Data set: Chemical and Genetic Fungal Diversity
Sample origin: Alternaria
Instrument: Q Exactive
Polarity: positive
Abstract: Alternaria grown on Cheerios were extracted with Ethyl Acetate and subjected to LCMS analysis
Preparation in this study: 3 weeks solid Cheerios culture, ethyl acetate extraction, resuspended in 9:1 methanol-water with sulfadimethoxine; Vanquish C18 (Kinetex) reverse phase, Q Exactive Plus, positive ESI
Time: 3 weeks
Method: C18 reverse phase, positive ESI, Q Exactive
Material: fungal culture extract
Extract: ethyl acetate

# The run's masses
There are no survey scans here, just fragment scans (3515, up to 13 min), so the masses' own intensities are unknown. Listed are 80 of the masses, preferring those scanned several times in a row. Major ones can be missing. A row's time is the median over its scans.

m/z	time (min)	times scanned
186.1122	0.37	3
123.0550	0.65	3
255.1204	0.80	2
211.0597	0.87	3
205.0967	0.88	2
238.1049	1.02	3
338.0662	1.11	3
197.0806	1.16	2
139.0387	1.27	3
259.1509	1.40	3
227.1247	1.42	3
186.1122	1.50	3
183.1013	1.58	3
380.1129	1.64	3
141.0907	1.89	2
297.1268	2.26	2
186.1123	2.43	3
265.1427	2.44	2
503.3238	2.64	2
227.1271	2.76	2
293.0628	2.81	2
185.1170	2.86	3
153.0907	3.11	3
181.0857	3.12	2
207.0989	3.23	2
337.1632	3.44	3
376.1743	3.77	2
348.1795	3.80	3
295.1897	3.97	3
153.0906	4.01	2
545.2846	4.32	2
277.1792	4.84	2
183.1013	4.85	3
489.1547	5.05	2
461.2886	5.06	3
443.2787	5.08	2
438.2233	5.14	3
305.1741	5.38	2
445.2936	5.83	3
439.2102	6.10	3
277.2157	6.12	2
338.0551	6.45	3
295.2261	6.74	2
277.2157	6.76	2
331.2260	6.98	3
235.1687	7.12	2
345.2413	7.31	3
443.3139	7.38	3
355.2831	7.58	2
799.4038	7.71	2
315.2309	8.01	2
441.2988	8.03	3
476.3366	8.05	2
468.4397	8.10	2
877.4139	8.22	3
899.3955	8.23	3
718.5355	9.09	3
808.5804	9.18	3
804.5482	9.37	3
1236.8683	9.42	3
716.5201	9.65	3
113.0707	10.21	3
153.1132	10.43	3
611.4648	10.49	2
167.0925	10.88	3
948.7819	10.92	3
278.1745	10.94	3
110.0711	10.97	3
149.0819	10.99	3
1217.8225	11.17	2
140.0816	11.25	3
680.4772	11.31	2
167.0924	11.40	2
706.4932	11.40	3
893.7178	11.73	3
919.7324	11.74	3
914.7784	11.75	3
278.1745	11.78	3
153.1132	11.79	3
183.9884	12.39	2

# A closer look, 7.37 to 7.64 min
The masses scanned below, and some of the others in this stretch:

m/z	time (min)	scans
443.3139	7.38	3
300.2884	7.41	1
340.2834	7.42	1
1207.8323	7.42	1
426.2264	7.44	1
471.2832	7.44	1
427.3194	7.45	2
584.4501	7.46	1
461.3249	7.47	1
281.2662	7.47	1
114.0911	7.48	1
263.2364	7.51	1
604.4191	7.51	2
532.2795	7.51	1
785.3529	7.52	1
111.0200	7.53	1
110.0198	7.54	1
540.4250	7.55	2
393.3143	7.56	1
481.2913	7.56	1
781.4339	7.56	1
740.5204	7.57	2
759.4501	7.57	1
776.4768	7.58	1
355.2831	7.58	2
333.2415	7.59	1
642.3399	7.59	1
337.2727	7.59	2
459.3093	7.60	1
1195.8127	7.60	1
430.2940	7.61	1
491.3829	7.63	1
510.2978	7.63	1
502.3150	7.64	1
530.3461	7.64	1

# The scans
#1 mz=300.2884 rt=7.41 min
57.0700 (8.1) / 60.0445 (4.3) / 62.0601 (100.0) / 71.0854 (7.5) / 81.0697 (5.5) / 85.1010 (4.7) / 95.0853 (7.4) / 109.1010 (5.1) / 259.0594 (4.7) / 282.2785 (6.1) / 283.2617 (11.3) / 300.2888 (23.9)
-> Neutral formula C18H37NO2 ([M+H]+); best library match Palmitoylethanolamide, SMILES CCCCCCCCCCCCCCCC(=O)NCCO. Shorthand NAE 16:0. Branching and double-bond position are not determined by this spectrum.
Peak formulas, by exact mass: 300.2888 = precursor | 283.2617 = C18H35O2+ | 282.2785 = C18H36NO+ | 109.1010 = C8H13+ | 95.0853 = C7H11+ | 85.1010 = C6H13+ | 81.0697 = C6H9+ | 71.0854 = C5H11+ | 62.0601 = C2H8NO+ | 57.0700 = C4H9+

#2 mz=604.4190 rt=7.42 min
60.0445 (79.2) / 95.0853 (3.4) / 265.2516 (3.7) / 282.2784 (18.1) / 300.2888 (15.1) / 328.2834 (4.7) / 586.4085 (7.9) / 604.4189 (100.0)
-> Best ion formula, uncertain: C35H58NO7+. (p = 0.61).
Peak formulas, by exact mass: 604.4189 = precursor | 586.4085 = C35H56NO6+ | 328.2834 = C19H38NO3+ | 300.2888 = C18H38NO2+ | 282.2784 = C18H36NO+ | 265.2516 = C18H33O+ | 95.0853 = C7H11+ | 60.0445 = C2H6NO+

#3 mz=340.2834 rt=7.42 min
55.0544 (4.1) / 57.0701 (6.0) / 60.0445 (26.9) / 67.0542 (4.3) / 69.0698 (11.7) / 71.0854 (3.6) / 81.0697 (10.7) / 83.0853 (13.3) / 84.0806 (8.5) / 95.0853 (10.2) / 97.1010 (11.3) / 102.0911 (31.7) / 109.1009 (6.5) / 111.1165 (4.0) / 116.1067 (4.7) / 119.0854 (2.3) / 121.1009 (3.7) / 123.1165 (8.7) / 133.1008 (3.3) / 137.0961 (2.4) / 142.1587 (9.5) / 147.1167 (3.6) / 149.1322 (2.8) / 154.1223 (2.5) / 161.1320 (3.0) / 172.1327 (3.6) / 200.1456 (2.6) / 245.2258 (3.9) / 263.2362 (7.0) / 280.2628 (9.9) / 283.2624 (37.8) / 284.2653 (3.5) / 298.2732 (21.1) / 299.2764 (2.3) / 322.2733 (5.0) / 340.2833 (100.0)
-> The ion is C20H38NO3+. (p = 0.94).
Peak formulas, by exact mass: 340.2833 = precursor | 322.2733 = C20H36NO2+ | 298.2732 = C18H36NO2+ | 283.2624 = C18H35O2+ | 280.2628 = C18H34NO+ | 263.2362 = C18H31O+ | 245.2258 = C18H29+ | 172.1327 = C9H18NO2+ | 161.1320 = C12H17+ | 154.1223 = C9H16NO+ | 149.1322 = C11H17+ | 147.1167 = C11H15+ | 142.1587 = C9H20N+ | 137.0961 = C9H13O+ | 133.1008 = C10H13+ | 123.1165 = C9H15+ | 121.1009 = C9H13+ | 119.0854 = C9H11+ | 116.1067 = C6H14NO+ | 111.1165 = C8H15+ | 109.1009 = C8H13+ | 102.0911 = C5H12NO+ | 97.1010 = C7H13+ | 95.0853 = C7H11+ | 84.0806 = C5H10N+ | 83.0853 = C6H11+ | 81.0697 = C6H9+ | 71.0854 = C5H11+ | 69.0698 = C5H9+ | 67.0542 = C5H7+ | 60.0445 = C2H6NO+ | 57.0701 = C4H9+ | 55.0544 = C4H7+

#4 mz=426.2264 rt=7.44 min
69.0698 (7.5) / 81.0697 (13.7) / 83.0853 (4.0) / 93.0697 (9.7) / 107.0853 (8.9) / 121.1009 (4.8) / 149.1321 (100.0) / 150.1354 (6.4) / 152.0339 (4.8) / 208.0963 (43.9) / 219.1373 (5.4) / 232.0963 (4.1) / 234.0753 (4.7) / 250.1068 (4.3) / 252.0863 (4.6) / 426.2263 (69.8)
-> The ion is C25H32NO5+. (p = 0.93).
Peak formulas, by exact mass: 426.2263 = precursor | 252.0863 = C12H14NO5+ | 250.1068 = C13H16NO4+ | 234.0753 = C12H12NO4+ | 232.0963 = C13H14NO3+ | 219.1373 = C14H19O2+ | 208.0963 = C11H14NO3+ | 152.0339 = C7H6NO3+ | 149.1321 = C11H17+ | 121.1009 = C9H13+ | 107.0853 = C8H11+ | 93.0697 = C7H9+ | 83.0853 = C6H11+ | 81.0697 = C6H9+ | 69.0698 = C5H9+

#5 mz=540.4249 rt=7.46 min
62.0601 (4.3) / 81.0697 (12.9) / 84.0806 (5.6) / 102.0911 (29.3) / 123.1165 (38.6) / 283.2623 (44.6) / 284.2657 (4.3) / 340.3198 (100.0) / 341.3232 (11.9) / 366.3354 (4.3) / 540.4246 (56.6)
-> The ion is C31H58NO6+. (p = 0.99).
Peak formulas, by exact mass: 540.4246 = precursor | 366.3354 = C23H44NO2+ | 340.3198 = C21H42NO2+ | 283.2623 = C18H35O2+ | 123.1165 = C9H15+ | 102.0911 = C5H12NO+ | 84.0806 = C5H10N+ | 81.0697 = C6H9+ | 62.0601 = C2H8NO+

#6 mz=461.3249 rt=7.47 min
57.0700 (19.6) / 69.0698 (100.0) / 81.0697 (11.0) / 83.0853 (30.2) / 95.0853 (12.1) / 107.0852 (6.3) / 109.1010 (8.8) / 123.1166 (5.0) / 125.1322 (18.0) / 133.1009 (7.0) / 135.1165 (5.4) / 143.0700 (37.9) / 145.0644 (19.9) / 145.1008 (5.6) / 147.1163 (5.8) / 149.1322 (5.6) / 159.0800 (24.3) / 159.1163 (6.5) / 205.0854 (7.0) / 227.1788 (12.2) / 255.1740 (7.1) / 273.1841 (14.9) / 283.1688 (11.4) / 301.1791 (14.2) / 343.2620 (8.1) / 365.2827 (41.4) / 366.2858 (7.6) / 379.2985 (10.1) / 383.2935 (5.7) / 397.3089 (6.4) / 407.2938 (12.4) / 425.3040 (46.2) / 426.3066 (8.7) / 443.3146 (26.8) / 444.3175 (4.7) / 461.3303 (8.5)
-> The ion is C28H45O5+. (p = 0.99).
Peak formulas, by exact mass: 461.3303 = precursor | 443.3146 = C28H43O4+ | 425.3040 = C28H41O3+ | 407.2938 = C28H39O2+ | 397.3089 = C27H41O2+ | 383.2935 = C26H39O2+ | 379.2985 = C27H39O+ | 365.2827 = C26H37O+ | 343.2620 = C23H35O2+ | 301.1791 = C19H25O3+ | 273.1841 = C18H25O2+ | 255.1740 = C18H23O+ | 227.1788 = C17H23+ | 205.0854 = C12H13O3+ | 159.1163 = C12H15+ | 159.0800 = C11H11O+ | 149.1322 = C11H17+ | 147.1163 = C11H15+ | 145.1008 = C11H13+ | 145.0644 = C10H9O+ | 143.0700 = C7H11O3+ | 135.1165 = C10H15+ | 133.1009 = C10H13+ | 125.1322 = C9H17+ | 123.1166 = C9H15+ | 109.1010 = C8H13+ | 107.0852 = C8H11+ | 95.0853 = C7H11+ | 83.0853 = C6H11+ | 81.0697 = C6H9+ | 69.0698 = C5H9+ | 57.0700 = C4H9+

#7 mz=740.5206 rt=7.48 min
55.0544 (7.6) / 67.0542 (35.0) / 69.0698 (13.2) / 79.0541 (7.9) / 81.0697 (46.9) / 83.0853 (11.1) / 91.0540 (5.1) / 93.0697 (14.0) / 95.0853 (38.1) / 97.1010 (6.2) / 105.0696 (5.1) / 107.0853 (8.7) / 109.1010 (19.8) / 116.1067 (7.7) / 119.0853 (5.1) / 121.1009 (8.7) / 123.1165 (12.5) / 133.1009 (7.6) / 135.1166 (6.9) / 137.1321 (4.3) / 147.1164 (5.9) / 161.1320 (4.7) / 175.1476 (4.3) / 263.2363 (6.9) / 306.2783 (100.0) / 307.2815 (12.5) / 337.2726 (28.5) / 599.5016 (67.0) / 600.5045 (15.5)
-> Level 3: PE 36:4 | C41H74NO8P | [M+H]+. Only the total of carbons and double bonds is known.
Peak formulas, by exact mass: 599.5016 = C39H67O4+ | 337.2726 = C21H37O3+ | 306.2783 = C20H36NO+ | 263.2363 = C18H31O+ | 175.1476 = C13H19+ | 161.1320 = C12H17+ | 147.1164 = C11H15+ | 137.1321 = C10H17+ | 135.1166 = C10H15+ | 133.1009 = C10H13+ | 123.1165 = C9H15+ | 121.1009 = C9H13+ | 119.0853 = C9H11+ | 116.1067 = C6H14NO+ | 109.1010 = C8H13+ | 107.0853 = C8H11+ | 105.0696 = C8H9+ | 97.1010 = C7H13+ | 95.0853 = C7H11+ | 93.0697 = C7H9+ | 91.0540 = C7H7+ | 83.0853 = C6H11+ | 81.0697 = C6H9+ | 79.0541 = C6H7+ | 69.0698 = C5H9+ | 67.0542 = C5H7+ | 55.0544 = C4H7+

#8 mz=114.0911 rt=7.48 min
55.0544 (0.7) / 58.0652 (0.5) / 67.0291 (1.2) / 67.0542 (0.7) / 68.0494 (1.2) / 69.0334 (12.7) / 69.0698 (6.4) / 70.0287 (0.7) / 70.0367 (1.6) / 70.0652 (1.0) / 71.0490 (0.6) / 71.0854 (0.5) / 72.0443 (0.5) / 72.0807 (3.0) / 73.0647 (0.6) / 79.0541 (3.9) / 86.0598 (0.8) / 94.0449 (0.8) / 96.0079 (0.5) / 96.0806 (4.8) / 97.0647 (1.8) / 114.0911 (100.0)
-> The ion is C6H12NO+. (p = 1.00).
Peak formulas, by exact mass: 114.0911 = precursor | 97.0647 = C6H9O+ | 96.0806 = C6H10N+ | 86.0598 = C4H8NO+ | 79.0541 = C6H7+ | 73.0647 = C4H9O+ | 72.0807 = C4H10N+ | 72.0443 = C3H6NO+ | 71.0854 = C5H11+ | 71.0490 = C4H7O+ | 70.0652 = C4H8N+ | 70.0287 = C3H4NO+ | 69.0698 = C5H9+ | 69.0334 = C4H5O+ | 68.0494 = C4H6N+ | 67.0542 = C5H7+ | 58.0652 = C3H8N+ | 55.0544 = C4H7+

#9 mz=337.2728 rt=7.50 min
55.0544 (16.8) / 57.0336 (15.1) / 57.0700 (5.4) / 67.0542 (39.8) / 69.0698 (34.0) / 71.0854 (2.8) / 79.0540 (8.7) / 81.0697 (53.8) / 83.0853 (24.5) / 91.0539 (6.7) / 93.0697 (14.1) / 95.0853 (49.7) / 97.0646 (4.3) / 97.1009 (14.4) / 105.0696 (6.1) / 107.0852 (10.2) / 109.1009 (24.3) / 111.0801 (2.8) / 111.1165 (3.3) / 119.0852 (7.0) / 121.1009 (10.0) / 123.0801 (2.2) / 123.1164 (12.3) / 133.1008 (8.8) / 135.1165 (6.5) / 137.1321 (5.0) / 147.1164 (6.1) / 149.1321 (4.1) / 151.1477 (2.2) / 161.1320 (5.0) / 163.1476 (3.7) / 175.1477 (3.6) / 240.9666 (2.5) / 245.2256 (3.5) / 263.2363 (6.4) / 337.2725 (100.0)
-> The ion is C21H37O3+. (p = 1.00).
Peak formulas, by exact mass: 337.2725 = precursor | 263.2363 = C18H31O+ | 245.2256 = C18H29+ | 175.1477 = C13H19+ | 163.1476 = C12H19+ | 161.1320 = C12H17+ | 151.1477 = C11H19+ | 149.1321 = C11H17+ | 147.1164 = C11H15+ | 137.1321 = C10H17+ | 135.1165 = C10H15+ | 133.1008 = C10H13+ | 123.1164 = C9H15+ | 123.0801 = C8H11O+ | 121.1009 = C9H13+ | 119.0852 = C9H11+ | 111.1165 = C8H15+ | 111.0801 = C7H11O+ | 109.1009 = C8H13+ | 107.0852 = C8H11+ | 105.0696 = C8H9+ | 97.1009 = C7H13+ | 97.0646 = C6H9O+ | 95.0853 = C7H11+ | 93.0697 = C7H9+ | 91.0539 = C7H7+ | 83.0853 = C6H11+ | 81.0697 = C6H9+ | 79.0540 = C6H7+ | 71.0854 = C5H11+ | 69.0698 = C5H9+ | 67.0542 = C5H7+ | 57.0700 = C4H9+ | 57.0336 = C3H5O+ | 55.0544 = C4H7+

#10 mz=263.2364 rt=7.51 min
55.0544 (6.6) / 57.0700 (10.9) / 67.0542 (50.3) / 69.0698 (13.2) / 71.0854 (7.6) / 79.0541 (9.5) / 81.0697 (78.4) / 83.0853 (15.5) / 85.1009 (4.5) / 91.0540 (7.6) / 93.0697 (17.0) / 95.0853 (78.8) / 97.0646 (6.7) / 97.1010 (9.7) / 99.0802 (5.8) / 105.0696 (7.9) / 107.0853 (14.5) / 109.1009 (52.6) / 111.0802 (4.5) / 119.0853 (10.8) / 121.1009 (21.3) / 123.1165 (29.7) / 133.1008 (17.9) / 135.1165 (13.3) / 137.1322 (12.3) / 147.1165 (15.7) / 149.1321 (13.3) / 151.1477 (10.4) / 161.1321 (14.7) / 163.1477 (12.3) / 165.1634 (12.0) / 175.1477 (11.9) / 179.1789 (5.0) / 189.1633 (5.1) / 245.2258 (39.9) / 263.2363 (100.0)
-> The ion is C18H31O+. May be an in-source fragment. (p = 1.00).
Peak formulas, by exact mass: 263.2363 = precursor | 245.2258 = C18H29+ | 189.1633 = C14H21+ | 179.1789 = C13H23+ | 175.1477 = C13H19+ | 165.1634 = C12H21+ | 163.1477 = C12H19+ | 161.1321 = C12H17+ | 151.1477 = C11H19+ | 149.1321 = C11H17+ | 147.1165 = C11H15+ | 137.1322 = C10H17+ | 135.1165 = C10H15+ | 133.1008 = C10H13+ | 123.1165 = C9H15+ | 121.1009 = C9H13+ | 119.0853 = C9H11+ | 111.0802 = C7H11O+ | 109.1009 = C8H13+ | 107.0853 = C8H11+ | 105.0696 = C8H9+ | 99.0802 = C6H11O+ | 97.1010 = C7H13+ | 97.0646 = C6H9O+ | 95.0853 = C7H11+ | 93.0697 = C7H9+ | 91.0540 = C7H7+ | 85.1009 = C6H13+ | 83.0853 = C6H11+ | 81.0697 = C6H9+ | 79.0541 = C6H7+ | 71.0854 = C5H11+ | 69.0698 = C5H9+ | 67.0542 = C5H7+ | 57.0700 = C4H9+ | 55.0544 = C4H7+

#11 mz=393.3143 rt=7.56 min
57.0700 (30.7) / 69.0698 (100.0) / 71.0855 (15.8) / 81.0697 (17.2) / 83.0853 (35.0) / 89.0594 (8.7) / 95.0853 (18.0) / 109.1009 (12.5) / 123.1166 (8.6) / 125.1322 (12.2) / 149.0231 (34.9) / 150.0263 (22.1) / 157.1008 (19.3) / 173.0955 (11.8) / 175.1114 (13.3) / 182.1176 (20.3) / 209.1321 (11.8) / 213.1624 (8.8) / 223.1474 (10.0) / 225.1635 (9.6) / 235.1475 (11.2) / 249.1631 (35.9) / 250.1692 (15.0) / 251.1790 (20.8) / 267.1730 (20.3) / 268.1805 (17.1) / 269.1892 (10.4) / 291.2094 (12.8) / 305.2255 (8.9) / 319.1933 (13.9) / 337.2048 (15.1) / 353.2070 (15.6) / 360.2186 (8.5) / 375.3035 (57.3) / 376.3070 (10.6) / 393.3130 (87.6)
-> The ion is C28H41O+. (p = 0.97).
Peak formulas, by exact mass: 393.3130 = precursor | 375.3035 = C28H39+ | 305.2255 = C23H29+ | 291.2094 = C22H27+ | 269.1892 = C19H25O+ | 268.1805 = C19H24O+• | 267.1730 = C19H23O+ | 251.1790 = C19H23+ | 249.1631 = C19H21+ | 235.1475 = C18H19+ | 225.1635 = C17H21+ | 223.1474 = C17H19+ | 213.1624 = C16H21+ | 209.1321 = C16H17+ | 175.1114 = C12H15O+ | 173.0955 = C12H13O+ | 157.1008 = C12H13+ | 125.1322 = C9H17+ | 123.1166 = C9H15+ | 109.1009 = C8H13+ | 95.0853 = C7H11+ | 83.0853 = C6H11+ | 81.0697 = C6H9+ | 71.0855 = C5H11+ | 69.0698 = C5H9+ | 57.0700 = C4H9+

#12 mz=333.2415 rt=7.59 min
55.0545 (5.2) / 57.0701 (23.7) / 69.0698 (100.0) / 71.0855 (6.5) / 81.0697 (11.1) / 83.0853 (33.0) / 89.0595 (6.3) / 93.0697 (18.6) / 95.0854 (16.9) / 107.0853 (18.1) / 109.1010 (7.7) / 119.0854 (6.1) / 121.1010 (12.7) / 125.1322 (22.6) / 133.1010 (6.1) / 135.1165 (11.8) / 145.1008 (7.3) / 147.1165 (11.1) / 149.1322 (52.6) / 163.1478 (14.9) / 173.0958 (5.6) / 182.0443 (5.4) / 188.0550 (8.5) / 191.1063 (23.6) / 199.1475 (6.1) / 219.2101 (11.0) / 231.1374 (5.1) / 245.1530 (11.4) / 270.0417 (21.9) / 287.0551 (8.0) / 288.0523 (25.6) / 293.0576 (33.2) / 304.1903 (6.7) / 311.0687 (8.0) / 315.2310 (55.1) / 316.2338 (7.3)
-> The ion is C21H33O3+. (p = 1.00).
Peak formulas, by exact mass: 315.2310 = C21H31O2+ | 245.1530 = C16H21O2+ | 231.1374 = C15H19O2+ | 219.2101 = C16H27+ | 199.1475 = C15H19+ | 191.1063 = C12H15O2+ | 173.0958 = C12H13O+ | 163.1478 = C12H19+ | 149.1322 = C11H17+ | 147.1165 = C11H15+ | 145.1008 = C11H13+ | 135.1165 = C10H15+ | 133.1010 = C10H13+ | 125.1322 = C9H17+ | 121.1010 = C9H13+ | 119.0854 = C9H11+ | 109.1010 = C8H13+ | 107.0853 = C8H11+ | 95.0854 = C7H11+ | 93.0697 = C7H9+ | 83.0853 = C6H11+ | 81.0697 = C6H9+ | 71.0855 = C5H11+ | 69.0698 = C5H9+ | 57.0701 = C4H9+ | 55.0545 = C4H7+

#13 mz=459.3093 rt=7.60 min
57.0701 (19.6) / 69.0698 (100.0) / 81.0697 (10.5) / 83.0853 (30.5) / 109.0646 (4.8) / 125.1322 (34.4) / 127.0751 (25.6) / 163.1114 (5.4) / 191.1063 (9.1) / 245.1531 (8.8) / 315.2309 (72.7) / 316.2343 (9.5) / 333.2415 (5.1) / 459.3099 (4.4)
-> The ion is C28H43O5+. (p = 0.98).
Peak formulas, by exact mass: 459.3099 = precursor | 333.2415 = C21H33O3+ | 315.2309 = C21H31O2+ | 245.1531 = C16H21O2+ | 191.1063 = C12H15O2+ | 163.1114 = C11H15O+ | 127.0751 = C7H11O2+ | 125.1322 = C9H17+ | 109.0646 = C7H9O+ | 83.0853 = C6H11+ | 81.0697 = C6H9+ | 69.0698 = C5H9+ | 57.0701 = C4H9+

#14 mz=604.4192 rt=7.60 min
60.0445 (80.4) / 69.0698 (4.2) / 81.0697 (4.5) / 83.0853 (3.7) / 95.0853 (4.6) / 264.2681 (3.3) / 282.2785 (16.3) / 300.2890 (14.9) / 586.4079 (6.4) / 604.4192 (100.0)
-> Best ion formula, uncertain: C35H58NO7+. (p = 0.61).
Peak formulas, by exact mass: 604.4192 = precursor | 586.4079 = C35H56NO6+ | 300.2890 = C18H38NO2+ | 282.2785 = C18H36NO+ | 264.2681 = C18H34N+ | 95.0853 = C7H11+ | 83.0853 = C6H11+ | 81.0697 = C6H9+ | 69.0698 = C5H9+ | 60.0445 = C2H6NO+

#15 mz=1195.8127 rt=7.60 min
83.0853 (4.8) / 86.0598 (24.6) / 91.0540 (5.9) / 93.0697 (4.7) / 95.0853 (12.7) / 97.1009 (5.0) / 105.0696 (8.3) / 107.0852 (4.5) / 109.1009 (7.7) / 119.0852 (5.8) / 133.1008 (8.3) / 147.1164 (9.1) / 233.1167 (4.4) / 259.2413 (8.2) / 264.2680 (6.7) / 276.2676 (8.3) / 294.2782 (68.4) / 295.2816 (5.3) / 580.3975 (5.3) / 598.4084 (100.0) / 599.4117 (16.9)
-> The ion at 598.4084 would be the monomer if this is a proton-bound dimer. Low-mass fragments fit 147.1164 C11H15+, 133.1008 C10H13+, 119.0852 C9H11+, 109.1009 C8H13+, 105.0696 C8H9+, 97.1009 C7H13+, 95.0853 C7H11+, 91.0540 C7H7+, 86.0598 C4H8NO+.

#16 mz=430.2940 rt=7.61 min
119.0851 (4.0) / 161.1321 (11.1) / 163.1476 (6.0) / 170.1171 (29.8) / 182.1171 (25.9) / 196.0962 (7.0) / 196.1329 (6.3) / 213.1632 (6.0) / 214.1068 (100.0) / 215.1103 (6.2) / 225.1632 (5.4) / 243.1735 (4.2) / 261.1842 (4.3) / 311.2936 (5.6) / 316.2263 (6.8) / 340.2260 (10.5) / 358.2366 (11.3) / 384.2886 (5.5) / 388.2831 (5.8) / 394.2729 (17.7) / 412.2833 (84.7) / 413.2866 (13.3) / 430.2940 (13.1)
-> Level 2: C26H39NO4 | [M+H]+ | CCC(C)c1c(O)c(C(=O)C2C3C(C)CC(C)CC3C=CC2C2(C)OC2C)c(O)n1C.
Peak formulas, by exact mass: 430.2940 = precursor | 412.2833 = C26H38NO3+ | 394.2729 = C26H36NO2+ | 388.2831 = C24H38NO3+ | 384.2886 = C25H38NO2+ | 358.2366 = C22H32NO3+ (piece *C1C=CC2CC(C)CC(C)C2C1C(=O)c1c(O)c(C(C)CC)n(C)c1O) | 340.2260 = C22H30NO2+ | 316.2263 = C20H30NO2+ | 261.1842 = C17H25O2+ (piece *C(=O)C1C2C(C)CC(C)CC2C=CC1C1(C)OC1C) | 243.1735 = C17H23O+ | 225.1632 = C17H21+ | 214.1068 = C10H16NO4+ | 213.1632 = C16H21+ | 196.1329 = C11H18NO2+ | 196.0962 = C10H14NO3+ (piece *C(=O)c1c(O)c(C(C)CC)n(C)c1O) | 182.1171 = C10H16NO2+ | 170.1171 = C9H16NO2+ (piece *c1c(O)c(C(C)CC)n(C)c1O) | 163.1476 = C12H19+ | 161.1321 = C12H17+ | 119.0851 = C9H11+

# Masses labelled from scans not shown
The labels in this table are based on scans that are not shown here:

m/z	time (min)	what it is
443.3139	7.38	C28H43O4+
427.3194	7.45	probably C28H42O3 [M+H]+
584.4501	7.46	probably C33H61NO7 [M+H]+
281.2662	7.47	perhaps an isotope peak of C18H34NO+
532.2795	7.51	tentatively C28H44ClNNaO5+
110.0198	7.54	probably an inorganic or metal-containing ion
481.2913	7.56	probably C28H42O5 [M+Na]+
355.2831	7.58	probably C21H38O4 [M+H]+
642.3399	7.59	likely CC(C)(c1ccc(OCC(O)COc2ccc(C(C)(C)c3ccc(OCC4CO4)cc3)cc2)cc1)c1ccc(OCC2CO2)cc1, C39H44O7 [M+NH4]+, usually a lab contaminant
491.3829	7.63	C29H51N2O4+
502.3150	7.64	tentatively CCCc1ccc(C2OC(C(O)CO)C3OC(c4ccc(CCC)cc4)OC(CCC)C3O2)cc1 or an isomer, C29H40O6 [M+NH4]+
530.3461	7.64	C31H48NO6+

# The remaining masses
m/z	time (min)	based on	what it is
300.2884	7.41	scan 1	putatively Palmitoylethanolamide or an isomer, C18H37NO2 [M+H]+
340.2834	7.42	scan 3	C20H38NO3+
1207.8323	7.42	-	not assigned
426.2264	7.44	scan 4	C25H32NO5+
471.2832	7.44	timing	probably [M+2Na-H]+ of the molecule that gives 427.3194 (C28H42O3)
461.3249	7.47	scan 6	C28H45O5+
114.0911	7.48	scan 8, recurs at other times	C6H12NO+ (perhaps background, or a peak's tail)
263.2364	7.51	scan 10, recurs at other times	C18H31O+ (perhaps background, or a peak's tail)
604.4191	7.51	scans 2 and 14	tentatively C35H58NO7+
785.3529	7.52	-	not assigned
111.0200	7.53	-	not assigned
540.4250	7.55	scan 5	C31H58NO6+
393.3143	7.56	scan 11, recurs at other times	C28H41O+ (perhaps background, or a peak's tail)
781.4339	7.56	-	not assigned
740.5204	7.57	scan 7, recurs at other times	PE 36:4, C41H74NO8P [M+H]+ (perhaps background, or a peak's tail)
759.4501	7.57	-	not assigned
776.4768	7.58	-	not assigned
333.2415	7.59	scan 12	C21H33O3+
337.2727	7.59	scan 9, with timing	probably [M+H-H2O]+ of the molecule that gives 355.2831 (C21H38O4)
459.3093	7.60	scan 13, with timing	probably [M+H]+ of the molecule that gives 481.2913 (C28H42O5)
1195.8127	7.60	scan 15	not assigned
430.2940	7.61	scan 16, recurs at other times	putatively CCC(C)c1c(O)c(C(=O)C2C3C(C)CC(C)CC3C=CC2C2(C)OC2C)c(O)n1C, C26H39NO4 [M+H]+ (perhaps background, or a peak's tail)
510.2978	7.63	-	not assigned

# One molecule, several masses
- At 7.45 min, 2 masses probably come from one molecule, C28H42O3: 427.3194 [M+H]+ and 471.2832 [M+2Na-H]+.
- At 7.56 min, 2 masses probably come from one molecule, C28H42O5: 481.2913 [M+Na]+ and 459.3093 [M+H]+.
- At 7.58 min, 2 masses probably come from one molecule, C21H38O4: 355.2831 [M+H]+ and 337.2727 [M+H-H2O]+.